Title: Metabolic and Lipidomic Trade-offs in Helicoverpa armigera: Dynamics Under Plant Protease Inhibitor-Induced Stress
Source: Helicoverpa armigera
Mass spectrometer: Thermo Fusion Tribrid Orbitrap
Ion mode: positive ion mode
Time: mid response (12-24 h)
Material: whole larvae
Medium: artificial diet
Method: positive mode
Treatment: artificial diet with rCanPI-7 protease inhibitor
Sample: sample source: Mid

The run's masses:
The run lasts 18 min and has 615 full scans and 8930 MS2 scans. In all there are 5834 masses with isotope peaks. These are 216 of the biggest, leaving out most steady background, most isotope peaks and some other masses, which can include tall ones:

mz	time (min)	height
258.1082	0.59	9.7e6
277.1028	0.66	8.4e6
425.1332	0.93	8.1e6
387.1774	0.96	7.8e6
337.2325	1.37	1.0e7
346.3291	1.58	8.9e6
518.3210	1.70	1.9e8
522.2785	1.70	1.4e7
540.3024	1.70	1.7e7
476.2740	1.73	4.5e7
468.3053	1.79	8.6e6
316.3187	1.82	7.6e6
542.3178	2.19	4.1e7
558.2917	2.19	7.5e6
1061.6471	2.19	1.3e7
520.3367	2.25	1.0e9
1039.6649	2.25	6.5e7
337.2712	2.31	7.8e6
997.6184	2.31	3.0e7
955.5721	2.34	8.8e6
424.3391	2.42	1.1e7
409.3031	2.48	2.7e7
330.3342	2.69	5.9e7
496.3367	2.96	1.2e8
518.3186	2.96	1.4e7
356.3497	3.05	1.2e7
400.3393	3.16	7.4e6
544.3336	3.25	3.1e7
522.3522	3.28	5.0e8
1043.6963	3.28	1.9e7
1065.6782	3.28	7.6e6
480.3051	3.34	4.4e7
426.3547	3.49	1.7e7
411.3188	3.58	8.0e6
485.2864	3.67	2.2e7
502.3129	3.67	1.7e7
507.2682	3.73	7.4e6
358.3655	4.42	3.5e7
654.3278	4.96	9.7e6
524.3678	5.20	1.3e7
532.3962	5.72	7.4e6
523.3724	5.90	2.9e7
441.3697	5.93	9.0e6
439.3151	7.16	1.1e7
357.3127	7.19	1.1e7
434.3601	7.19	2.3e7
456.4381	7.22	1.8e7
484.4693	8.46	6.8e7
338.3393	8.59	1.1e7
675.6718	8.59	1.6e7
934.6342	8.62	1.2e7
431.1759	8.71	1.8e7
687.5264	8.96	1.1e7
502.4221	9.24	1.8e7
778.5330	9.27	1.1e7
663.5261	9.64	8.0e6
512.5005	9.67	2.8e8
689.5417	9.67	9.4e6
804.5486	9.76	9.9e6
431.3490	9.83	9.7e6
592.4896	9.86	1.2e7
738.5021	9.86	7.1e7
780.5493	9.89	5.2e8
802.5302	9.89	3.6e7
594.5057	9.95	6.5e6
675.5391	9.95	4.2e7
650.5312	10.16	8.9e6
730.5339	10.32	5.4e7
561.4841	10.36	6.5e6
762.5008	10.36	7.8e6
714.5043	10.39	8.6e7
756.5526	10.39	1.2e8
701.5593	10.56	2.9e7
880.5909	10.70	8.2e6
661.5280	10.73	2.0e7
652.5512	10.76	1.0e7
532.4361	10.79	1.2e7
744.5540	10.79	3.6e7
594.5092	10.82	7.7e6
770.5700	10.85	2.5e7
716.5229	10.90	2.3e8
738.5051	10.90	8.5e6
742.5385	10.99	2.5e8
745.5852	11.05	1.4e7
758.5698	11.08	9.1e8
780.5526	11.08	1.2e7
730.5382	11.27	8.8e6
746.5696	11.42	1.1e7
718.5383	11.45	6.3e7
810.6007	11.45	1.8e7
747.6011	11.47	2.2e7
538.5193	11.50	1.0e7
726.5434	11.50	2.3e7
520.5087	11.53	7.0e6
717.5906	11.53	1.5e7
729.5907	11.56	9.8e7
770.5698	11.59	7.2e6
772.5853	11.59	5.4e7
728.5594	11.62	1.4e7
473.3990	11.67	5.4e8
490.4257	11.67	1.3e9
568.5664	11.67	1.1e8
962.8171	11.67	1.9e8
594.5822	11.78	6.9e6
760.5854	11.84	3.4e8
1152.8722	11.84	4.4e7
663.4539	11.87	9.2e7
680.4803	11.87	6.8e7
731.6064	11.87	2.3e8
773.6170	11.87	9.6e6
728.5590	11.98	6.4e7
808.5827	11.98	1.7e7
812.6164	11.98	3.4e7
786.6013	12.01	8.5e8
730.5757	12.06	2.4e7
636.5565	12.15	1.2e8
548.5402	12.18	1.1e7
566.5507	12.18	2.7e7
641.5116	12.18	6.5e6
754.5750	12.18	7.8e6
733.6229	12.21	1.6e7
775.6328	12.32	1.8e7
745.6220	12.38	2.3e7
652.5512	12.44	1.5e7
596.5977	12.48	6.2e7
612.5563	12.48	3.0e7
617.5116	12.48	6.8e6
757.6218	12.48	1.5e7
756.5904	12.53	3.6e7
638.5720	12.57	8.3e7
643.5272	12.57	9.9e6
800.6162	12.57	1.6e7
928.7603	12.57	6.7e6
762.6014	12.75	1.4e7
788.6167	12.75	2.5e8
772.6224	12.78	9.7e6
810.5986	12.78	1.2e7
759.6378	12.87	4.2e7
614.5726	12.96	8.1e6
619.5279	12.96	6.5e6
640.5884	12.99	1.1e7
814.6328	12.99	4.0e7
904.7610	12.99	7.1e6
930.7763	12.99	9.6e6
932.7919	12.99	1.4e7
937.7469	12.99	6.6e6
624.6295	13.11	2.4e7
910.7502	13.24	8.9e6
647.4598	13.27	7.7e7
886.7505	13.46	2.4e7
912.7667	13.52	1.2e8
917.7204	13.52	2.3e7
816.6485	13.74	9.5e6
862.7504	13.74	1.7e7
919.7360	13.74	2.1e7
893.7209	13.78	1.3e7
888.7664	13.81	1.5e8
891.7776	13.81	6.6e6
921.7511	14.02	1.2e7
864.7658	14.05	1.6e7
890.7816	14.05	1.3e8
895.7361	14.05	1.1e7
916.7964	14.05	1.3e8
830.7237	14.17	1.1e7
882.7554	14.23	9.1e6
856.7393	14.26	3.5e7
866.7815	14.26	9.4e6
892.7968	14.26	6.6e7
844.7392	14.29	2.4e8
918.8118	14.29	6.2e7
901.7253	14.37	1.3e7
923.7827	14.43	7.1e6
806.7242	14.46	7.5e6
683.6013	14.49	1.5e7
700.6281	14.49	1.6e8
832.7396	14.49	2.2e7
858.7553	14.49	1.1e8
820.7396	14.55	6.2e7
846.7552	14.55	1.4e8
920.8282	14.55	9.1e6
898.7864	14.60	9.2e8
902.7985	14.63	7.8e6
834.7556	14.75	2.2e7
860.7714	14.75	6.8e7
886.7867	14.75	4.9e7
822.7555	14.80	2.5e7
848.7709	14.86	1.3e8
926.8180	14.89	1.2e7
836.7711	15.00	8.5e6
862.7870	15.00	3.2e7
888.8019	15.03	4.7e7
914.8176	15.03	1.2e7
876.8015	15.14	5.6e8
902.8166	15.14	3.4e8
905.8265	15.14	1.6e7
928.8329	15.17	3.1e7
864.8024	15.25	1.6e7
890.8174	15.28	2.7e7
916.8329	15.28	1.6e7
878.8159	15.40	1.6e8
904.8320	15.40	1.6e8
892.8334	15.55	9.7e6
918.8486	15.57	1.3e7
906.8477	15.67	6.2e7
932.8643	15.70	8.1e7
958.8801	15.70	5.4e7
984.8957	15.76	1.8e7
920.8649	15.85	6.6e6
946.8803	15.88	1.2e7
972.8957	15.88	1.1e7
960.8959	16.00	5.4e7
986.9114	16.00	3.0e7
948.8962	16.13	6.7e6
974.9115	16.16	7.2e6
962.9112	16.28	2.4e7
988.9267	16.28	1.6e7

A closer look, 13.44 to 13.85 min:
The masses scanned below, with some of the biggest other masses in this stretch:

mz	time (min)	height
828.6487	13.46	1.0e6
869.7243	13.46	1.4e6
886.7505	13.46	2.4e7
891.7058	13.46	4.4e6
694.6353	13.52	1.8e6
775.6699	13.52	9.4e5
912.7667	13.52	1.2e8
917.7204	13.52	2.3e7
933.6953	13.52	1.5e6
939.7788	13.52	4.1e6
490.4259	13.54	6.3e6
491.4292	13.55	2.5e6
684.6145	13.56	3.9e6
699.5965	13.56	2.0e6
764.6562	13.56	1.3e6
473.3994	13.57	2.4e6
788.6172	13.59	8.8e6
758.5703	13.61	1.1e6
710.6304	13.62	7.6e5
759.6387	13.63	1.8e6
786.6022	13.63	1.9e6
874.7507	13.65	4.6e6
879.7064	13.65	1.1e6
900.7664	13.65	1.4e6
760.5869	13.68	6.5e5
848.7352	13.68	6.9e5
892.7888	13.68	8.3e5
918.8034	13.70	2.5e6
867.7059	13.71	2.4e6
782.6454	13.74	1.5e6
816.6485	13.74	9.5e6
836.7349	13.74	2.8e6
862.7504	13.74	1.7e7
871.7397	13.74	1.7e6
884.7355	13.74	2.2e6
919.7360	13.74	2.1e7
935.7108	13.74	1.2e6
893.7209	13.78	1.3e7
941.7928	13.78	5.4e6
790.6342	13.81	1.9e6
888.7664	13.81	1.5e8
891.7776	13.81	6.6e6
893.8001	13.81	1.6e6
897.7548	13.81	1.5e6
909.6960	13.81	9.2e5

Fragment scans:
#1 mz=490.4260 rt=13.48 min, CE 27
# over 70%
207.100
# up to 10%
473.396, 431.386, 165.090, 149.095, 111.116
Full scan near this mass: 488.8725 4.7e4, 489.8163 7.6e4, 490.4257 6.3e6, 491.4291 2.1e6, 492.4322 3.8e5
Formula C31H52O3, ion [M+NH4]+. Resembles alpha-TOCHOPHERYL ACETATE (c1(C)c(C)c(OC(C)=O)c(C)c2c1OC(C)(CCCC(C)CCCC(C)CCCC(C)C)CC2) but not peak for peak; possibly an isomer. Chain, branch and double-bond positions are not determined.
Peak formulas, by exact mass: 431.386: C29H51O2+ (C2H5NO lost); 207.100: C12H15O3+; 165.090: C10H13O2+; 149.095: C10H13O+; 111.116: C8H15+

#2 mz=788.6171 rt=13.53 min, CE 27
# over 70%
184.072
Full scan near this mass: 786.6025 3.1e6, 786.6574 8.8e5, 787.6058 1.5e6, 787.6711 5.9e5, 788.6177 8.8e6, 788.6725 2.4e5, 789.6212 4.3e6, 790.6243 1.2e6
C44H87NO8P+; most likely C44H86NO8P as [M+H]+. No structure assigned. Class: Glycerophospholipids.
Peak formulas, by exact mass: 184.072: C5H15NO4P+

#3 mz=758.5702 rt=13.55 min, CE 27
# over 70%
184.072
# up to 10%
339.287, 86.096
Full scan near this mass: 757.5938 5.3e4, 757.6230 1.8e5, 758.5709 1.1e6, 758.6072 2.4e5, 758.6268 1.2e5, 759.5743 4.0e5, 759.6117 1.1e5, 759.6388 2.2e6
Level 3: PC 34:2 | C42H80NO8P | [M+H]+.
Peak formulas, by exact mass: 184.072: C5H15NO4P+

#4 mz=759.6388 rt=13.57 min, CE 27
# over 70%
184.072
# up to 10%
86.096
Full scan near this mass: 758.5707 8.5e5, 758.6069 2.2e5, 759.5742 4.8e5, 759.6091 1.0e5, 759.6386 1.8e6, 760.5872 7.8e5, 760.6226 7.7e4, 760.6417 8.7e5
[M+H]+ of SM 38:1;O2, C43H87N2O6P.
Peak formulas, by exact mass: 184.072: C5H15NO4P+

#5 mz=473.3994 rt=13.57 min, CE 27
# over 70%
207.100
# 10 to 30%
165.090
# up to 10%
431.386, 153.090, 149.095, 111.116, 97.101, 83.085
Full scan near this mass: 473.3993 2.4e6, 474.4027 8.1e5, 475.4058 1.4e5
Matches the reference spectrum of alpha-TOCHOPHERYL ACETATE. Formula C31H52O3, ion [M+H]+, structure CC(=O)Oc1c(C)c(C)c2c(c1C)CCC(C)(CCCC(C)CCCC(C)CCCC(C)C)O2. Chain, branch and double-bond positions are not determined.
Peak formulas, by exact mass: 431.386: C29H51O2+ (C2H2O lost); 207.100: C12H15O3+; 165.090: C10H13O2+; 153.090: C9H13O2+; 149.095: C10H13O+; 111.116: C8H15+; 97.101: C7H13+; 83.085: C6H11+

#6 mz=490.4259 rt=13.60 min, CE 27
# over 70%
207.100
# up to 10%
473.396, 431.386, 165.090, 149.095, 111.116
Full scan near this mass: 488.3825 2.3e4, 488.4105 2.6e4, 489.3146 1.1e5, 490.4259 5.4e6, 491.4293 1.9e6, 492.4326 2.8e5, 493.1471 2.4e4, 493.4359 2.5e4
C31H52O3, [M+NH4]+: alpha-TOCHOPHERYL ACETATE or an isomer (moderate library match). CC(=O)Oc1c(C)c(C)c2c(c1C)CCC(C)(CCCC(C)CCCC(C)CCCC(C)C)O2 The spectrum does not place double bonds or branches.
Peak formulas, by exact mass: 431.386: C29H51O2+ (C2H5NO lost); 207.100: C12H15O3+; 165.090: C10H13O2+; 149.095: C10H13O+; 111.116: C8H15+

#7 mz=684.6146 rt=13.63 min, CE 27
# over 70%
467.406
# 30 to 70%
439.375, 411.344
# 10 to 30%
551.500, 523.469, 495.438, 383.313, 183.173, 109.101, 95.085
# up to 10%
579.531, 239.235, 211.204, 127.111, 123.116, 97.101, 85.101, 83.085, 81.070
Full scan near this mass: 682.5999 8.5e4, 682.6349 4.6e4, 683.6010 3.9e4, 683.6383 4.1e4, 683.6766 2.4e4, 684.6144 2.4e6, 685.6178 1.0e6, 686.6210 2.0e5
triacylglycerol; TG 38:0; C41H78O6; [M+NH4]+.
Peak formulas, by exact mass: 579.531: C37H71O4+; 551.500: C35H67O4+; 523.469: C33H63O4+; 495.438: C31H59O4+; 467.406: C29H55O4+; 439.375: C27H51O4+; 411.344: C25H47O4+; 383.313: C23H43O4+; 239.235: C16H31O+; 211.204: C14H27O+; 183.173: C12H23O+; 123.116: C9H15+; 109.101: C8H13+; 95.085: C7H11+; 81.070: C6H9+

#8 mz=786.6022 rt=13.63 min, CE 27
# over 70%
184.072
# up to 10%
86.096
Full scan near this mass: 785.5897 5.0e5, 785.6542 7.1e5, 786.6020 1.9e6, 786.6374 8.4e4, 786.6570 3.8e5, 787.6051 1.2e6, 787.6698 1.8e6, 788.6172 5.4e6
Composition C44H85NO8P+; not identified further. Class: Glycerophospholipids.
Peak formulas, by exact mass: 184.072: C5H15NO4P+

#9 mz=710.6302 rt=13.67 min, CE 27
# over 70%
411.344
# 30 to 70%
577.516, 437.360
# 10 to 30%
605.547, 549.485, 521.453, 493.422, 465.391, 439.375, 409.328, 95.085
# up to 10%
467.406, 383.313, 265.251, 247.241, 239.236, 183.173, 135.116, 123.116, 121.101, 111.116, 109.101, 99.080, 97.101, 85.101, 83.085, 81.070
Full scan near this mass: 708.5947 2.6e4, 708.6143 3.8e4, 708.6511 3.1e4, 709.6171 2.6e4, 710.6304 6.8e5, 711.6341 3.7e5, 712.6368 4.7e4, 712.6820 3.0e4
triacylglycerol; TG 40:1; C43H80O6; [M+NH4]+.
Peak formulas, by exact mass: 605.547: C39H73O4+; 577.516: C37H69O4+; 549.485: C35H65O4+; 521.453: C33H61O4+; 493.422: C31H57O4+; 467.406: C29H55O4+; 465.391: C29H53O4+; 439.375: C27H51O4+; 437.360: C27H49O4+; 411.344: C25H47O4+; 409.328: C25H45O4+; 265.251: C18H33O+; 183.173: C12H23O+; 135.116: C10H15+; 123.116: C9H15+; 121.101: C9H13+; 109.101: C8H13+; 99.080: C6H11O+; 97.101: C7H13+; 95.085: C7H11+; 83.085: C6H11+; 81.070: C6H9+

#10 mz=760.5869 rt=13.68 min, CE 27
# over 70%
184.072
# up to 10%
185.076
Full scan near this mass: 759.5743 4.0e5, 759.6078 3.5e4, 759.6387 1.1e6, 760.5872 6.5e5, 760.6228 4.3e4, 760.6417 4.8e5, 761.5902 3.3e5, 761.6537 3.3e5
Level 3: PC 34:1 | C42H82NO8P | [M+H]+.
Peak formulas, by exact mass: 184.072: C5H15NO4P+

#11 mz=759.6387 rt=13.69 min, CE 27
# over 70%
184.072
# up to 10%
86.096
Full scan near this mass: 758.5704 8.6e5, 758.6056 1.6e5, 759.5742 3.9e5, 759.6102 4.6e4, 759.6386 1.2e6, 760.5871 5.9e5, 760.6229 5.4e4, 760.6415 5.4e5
[M+H]+ of SM 38:1;O2, C43H87N2O6P.
Peak formulas, by exact mass: 184.072: C5H15NO4P+

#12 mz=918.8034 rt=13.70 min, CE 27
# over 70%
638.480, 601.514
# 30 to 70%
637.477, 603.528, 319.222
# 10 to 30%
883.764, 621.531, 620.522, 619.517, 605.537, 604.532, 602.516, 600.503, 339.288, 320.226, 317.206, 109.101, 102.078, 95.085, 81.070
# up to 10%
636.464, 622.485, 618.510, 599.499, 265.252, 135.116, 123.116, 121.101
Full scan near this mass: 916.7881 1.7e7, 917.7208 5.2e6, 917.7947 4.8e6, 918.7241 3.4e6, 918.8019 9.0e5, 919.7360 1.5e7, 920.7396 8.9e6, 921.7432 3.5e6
C57H108NO7+; most likely C57H104O7 as [M+NH4]+. No structure assigned. A better scan would help confirm this. The spectrum may be mixed.
Peak formulas, by exact mass: 883.764: C57H103O6+ (H2O + NH3 lost); 620.522: C38H70NO5+; 618.510: C38H68NO5+; 605.537: C35H73O7+; 603.528: C39H71O4+; 601.514: C39H69O4+; 339.288: C21H39O3+; 319.222: C20H31O3+; 265.252: C18H33O+; 135.116: C10H15+; 123.116: C9H15+; 121.101: C9H13+; 109.101: C8H13+; 95.085: C7H11+; 81.070: C6H9+

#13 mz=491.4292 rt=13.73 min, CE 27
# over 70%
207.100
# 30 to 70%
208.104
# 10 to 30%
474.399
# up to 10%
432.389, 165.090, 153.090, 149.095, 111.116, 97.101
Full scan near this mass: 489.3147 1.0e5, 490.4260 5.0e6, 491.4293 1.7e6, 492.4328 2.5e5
Tentatively alpha-TOCHOPHERYL ACETATE, CC(=O)Oc1c(C)c(C)c2c(c1C)CCC(C)(CCCC(C)CCCC(C)CCCC(C)C)O2 or a related isomer (C31H52O3, [M+NH4]+). Class: Prenol lipids. What was isolated is the M+1 isotope of that ion.

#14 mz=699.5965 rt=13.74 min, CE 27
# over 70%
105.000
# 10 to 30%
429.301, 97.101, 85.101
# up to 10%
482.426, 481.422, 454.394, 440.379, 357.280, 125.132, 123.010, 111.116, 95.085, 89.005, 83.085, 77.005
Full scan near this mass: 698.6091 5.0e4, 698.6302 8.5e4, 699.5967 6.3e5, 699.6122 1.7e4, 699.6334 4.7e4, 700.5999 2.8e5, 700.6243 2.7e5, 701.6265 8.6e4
Best ion formula, uncertain: C42H83O5S+.
Chance of each structure for C42H82O5S [M+H]+: octadecyl 3-(3-octadecoxy-3-oxopropyl)sulfinylpropanoate, CCCCCCCCCCCCCCCCCCOC(=O)CCS(=O)CCC(=O)OCCCCCCCCCCCCCCCCCC (23%); CC(C)CCCCCCCCCCCCCCCOC(=O)CC[S+]([O-])CCC(=O)OCCCCCCCCCCCCCCCC(C)C (in silico) (3%); none of these (74%)
Peak formulas, by exact mass: 481.422: C30H57O4+; 429.301: C24H45O4S+; 125.132: C9H17+; 123.010: C3H7O3S+; 111.116: C8H15+; 105.000: C3H5O2S+; 97.101: C7H13+; 89.005: C3H5OS+; 85.101: C6H13+; 83.085: C6H11+

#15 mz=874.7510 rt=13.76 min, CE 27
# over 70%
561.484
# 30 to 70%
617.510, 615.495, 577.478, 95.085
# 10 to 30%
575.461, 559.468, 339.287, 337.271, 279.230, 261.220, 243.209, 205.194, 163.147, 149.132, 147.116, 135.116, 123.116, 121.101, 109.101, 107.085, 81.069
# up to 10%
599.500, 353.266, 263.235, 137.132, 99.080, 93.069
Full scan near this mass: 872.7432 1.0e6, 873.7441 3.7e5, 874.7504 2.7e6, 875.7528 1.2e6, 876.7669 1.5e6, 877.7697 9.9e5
Best ion formula, uncertain: C54H100NO7+.
Peak formulas, by exact mass: 617.510: C39H69O5+; 615.495: C39H67O5+; 599.500: C39H67O4+; 577.478: C36H65O5+; 575.461: C36H63O5+; 561.484: C36H65O4+; 559.468: C36H63O4+; 353.266: C21H37O4+; 339.287: C21H39O3+; 337.271: C21H37O3+; 279.230: C18H31O2+; 263.235: C18H31O+; 261.220: C18H29O+; 243.209: C18H27+; 205.194: C15H25+; 163.147: C12H19+; 149.132: C11H17+; 147.116: C11H15+; 137.132: C10H17+; 135.116: C10H15+; 123.116: C9H15+; 121.101: C9H13+; 109.101: C8H13+; 107.085: C8H11+; 99.080: C6H11O+; 95.085: C7H11+; 93.069: C7H9+; 81.069: C6H9+

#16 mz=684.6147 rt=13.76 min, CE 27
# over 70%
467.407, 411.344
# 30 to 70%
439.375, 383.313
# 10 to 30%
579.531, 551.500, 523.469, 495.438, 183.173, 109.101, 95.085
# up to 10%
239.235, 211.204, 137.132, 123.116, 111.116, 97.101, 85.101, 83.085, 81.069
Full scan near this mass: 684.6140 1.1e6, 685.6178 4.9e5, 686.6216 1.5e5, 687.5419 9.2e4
Lipid: TG 38:0 (C41H78O6, [M+NH4]+).
Peak formulas, by exact mass: 579.531: C37H71O4+; 551.500: C35H67O4+; 523.469: C33H63O4+; 495.438: C31H59O4+; 467.407: C29H55O4+; 439.375: C27H51O4+; 411.344: C25H47O4+; 383.313: C23H43O4+; 239.235: C16H31O+; 211.204: C14H27O+; 183.173: C12H23O+; 123.116: C9H15+; 109.101: C8H13+; 97.101: C7H13+; 95.085: C7H11+; 85.101: C6H13+; 83.085: C6H11+; 81.069: C6H9+

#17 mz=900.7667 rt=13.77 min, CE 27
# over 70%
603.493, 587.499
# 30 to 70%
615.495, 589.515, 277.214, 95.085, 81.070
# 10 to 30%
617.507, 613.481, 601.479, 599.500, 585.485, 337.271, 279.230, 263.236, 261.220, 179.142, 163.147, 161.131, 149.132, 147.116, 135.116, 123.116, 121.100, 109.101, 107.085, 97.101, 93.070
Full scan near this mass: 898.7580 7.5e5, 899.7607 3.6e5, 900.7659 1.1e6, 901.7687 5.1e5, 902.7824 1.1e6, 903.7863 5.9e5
Best ion formula, uncertain: C56H102NO7+.
Peak formulas, by exact mass: 617.507: C39H69O5+; 615.495: C39H67O5+; 613.481: C39H65O5+; 603.493: C38H67O5+; 601.479: C38H65O5+; 599.500: C39H67O4+; 589.515: C38H69O4+; 587.499: C38H67O4+; 585.485: C38H65O4+; 337.271: C21H37O3+; 279.230: C18H31O2+; 277.214: C18H29O2+; 263.236: C18H31O+; 261.220: C18H29O+; 179.142: C12H19O+; 163.147: C12H19+; 161.131: C12H17+; 149.132: C11H17+; 147.116: C11H15+; 135.116: C10H15+; 123.116: C9H15+; 121.100: C9H13+; 109.101: C8H13+; 107.085: C8H11+; 97.101: C7H13+; 95.085: C7H11+; 93.070: C7H9+; 81.070: C6H9+

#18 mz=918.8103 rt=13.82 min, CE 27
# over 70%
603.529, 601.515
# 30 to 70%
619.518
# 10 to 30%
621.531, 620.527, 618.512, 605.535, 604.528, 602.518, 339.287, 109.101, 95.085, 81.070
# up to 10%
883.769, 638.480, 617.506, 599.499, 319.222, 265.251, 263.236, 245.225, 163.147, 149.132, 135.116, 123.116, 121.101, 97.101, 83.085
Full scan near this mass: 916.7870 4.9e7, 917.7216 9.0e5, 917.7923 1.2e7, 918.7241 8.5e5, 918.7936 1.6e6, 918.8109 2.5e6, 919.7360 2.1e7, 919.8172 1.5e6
Best ion formula, uncertain: C57H108NO7+. Class: Glycerolipids.
Peak formulas, by exact mass: 883.769: C57H103O6+ (H2O + NH3 lost); 620.527: C38H70NO5+; 617.506: C39H69O5+; 604.528: C38H70NO4+; 603.529: C39H71O4+; 601.515: C39H69O4+; 339.287: C21H39O3+; 265.251: C18H33O+; 263.236: C18H31O+; 245.225: C18H29+; 163.147: C12H19+; 149.132: C11H17+; 135.116: C10H15+; 123.116: C9H15+; 121.101: C9H13+; 109.101: C8H13+; 97.101: C7H13+; 95.085: C7H11+; 83.085: C6H11+; 81.070: C6H9+

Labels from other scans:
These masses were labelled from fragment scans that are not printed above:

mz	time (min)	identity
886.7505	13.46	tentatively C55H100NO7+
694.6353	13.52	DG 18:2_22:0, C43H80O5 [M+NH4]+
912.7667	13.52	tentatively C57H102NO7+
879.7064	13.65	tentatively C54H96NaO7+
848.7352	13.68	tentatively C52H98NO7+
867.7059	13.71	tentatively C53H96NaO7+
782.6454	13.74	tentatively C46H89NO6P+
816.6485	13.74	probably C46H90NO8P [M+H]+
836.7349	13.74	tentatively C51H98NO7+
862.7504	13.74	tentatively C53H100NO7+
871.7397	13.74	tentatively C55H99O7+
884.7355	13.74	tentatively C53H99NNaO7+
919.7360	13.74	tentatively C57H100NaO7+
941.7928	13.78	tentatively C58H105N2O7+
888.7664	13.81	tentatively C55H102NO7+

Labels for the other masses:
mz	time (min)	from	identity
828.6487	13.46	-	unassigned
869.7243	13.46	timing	probably [M+H]+ of the molecule that gives 886.7505 (tentatively C55H96O7)
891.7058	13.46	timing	probably [M+Na]+ of the molecule that gives 886.7505 (tentatively C55H96O7)
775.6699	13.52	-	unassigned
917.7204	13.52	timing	probably [M+Na]+ of the molecule that gives 912.7667 (tentatively C57H98O7)
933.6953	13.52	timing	probably [M+K]+ of the molecule that gives 912.7667 (tentatively C57H98O7)
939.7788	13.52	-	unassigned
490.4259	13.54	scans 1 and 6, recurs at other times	tentatively alpha-TOCHOPHERYL ACETATE or an isomer, C31H52O3 [M+NH4]+ (perhaps background, or a peak's tail)
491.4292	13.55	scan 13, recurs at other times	perhaps an isotope peak of C31H56NO3+ (perhaps background, or a peak's tail)
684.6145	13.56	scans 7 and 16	TG 38:0, C41H78O6 [M+NH4]+
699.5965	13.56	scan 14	tentatively C42H83O5S+
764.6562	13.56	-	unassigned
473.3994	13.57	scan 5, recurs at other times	putatively alpha-TOCHOPHERYL ACETATE or an isomer, C31H52O3 [M+H]+ (perhaps background, or a peak's tail)
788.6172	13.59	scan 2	probably C44H86NO8P [M+H]+
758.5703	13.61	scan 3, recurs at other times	PC 34:2, C42H80NO8P [M+H]+ (perhaps background, or a peak's tail)
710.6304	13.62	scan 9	TG 40:1, C43H80O6 [M+NH4]+
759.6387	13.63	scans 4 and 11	SM 38:1;O2, C43H87N2O6P [M+H]+
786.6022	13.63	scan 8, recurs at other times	C44H85NO8P+ (perhaps background, or a peak's tail)
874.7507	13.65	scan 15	tentatively C54H100NO7+
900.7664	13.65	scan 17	tentatively C56H102NO7+
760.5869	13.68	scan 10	PC 34:1, C42H82NO8P [M+H]+
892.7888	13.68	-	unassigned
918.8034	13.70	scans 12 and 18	probably C57H104O7 [M+NH4]+ (the spectrum may be mixed)
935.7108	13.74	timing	probably [M+K]+ of the molecule that gives 919.7360 (tentatively C57H100O7)
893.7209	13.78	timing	probably [M+Na]+ of the molecule that gives 888.7664 (tentatively C55H98O7)
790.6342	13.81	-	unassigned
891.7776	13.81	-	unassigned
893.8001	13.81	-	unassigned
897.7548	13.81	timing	probably [M+H]+ of the molecule that gives 919.7360 (tentatively C57H100O7)
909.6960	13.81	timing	probably [M+K]+ of the molecule that gives 888.7664 (tentatively C55H98O7)

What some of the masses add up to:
- At 13.46 min, 3 masses probably come from one molecule, C55H96O7: 886.7505 [M+NH4]+, 869.7243 [M+H]+ and 891.7058 [M+Na]+.
- At 13.52 min, 3 masses probably come from one molecule, C57H98O7: 912.7667 [M+NH4]+, 917.7204 [M+Na]+ and 933.6953 [M+K]+.
- At 13.74 min, 3 masses probably come from one molecule, C57H100O7: 919.7360 [M+Na]+, 897.7548 [M+H]+ and 935.7108 [M+K]+.
- At 13.81 min, 3 masses probably come from one molecule, C55H98O7: 888.7664 [M+NH4]+, 893.7209 [M+Na]+ and 909.6960 [M+K]+.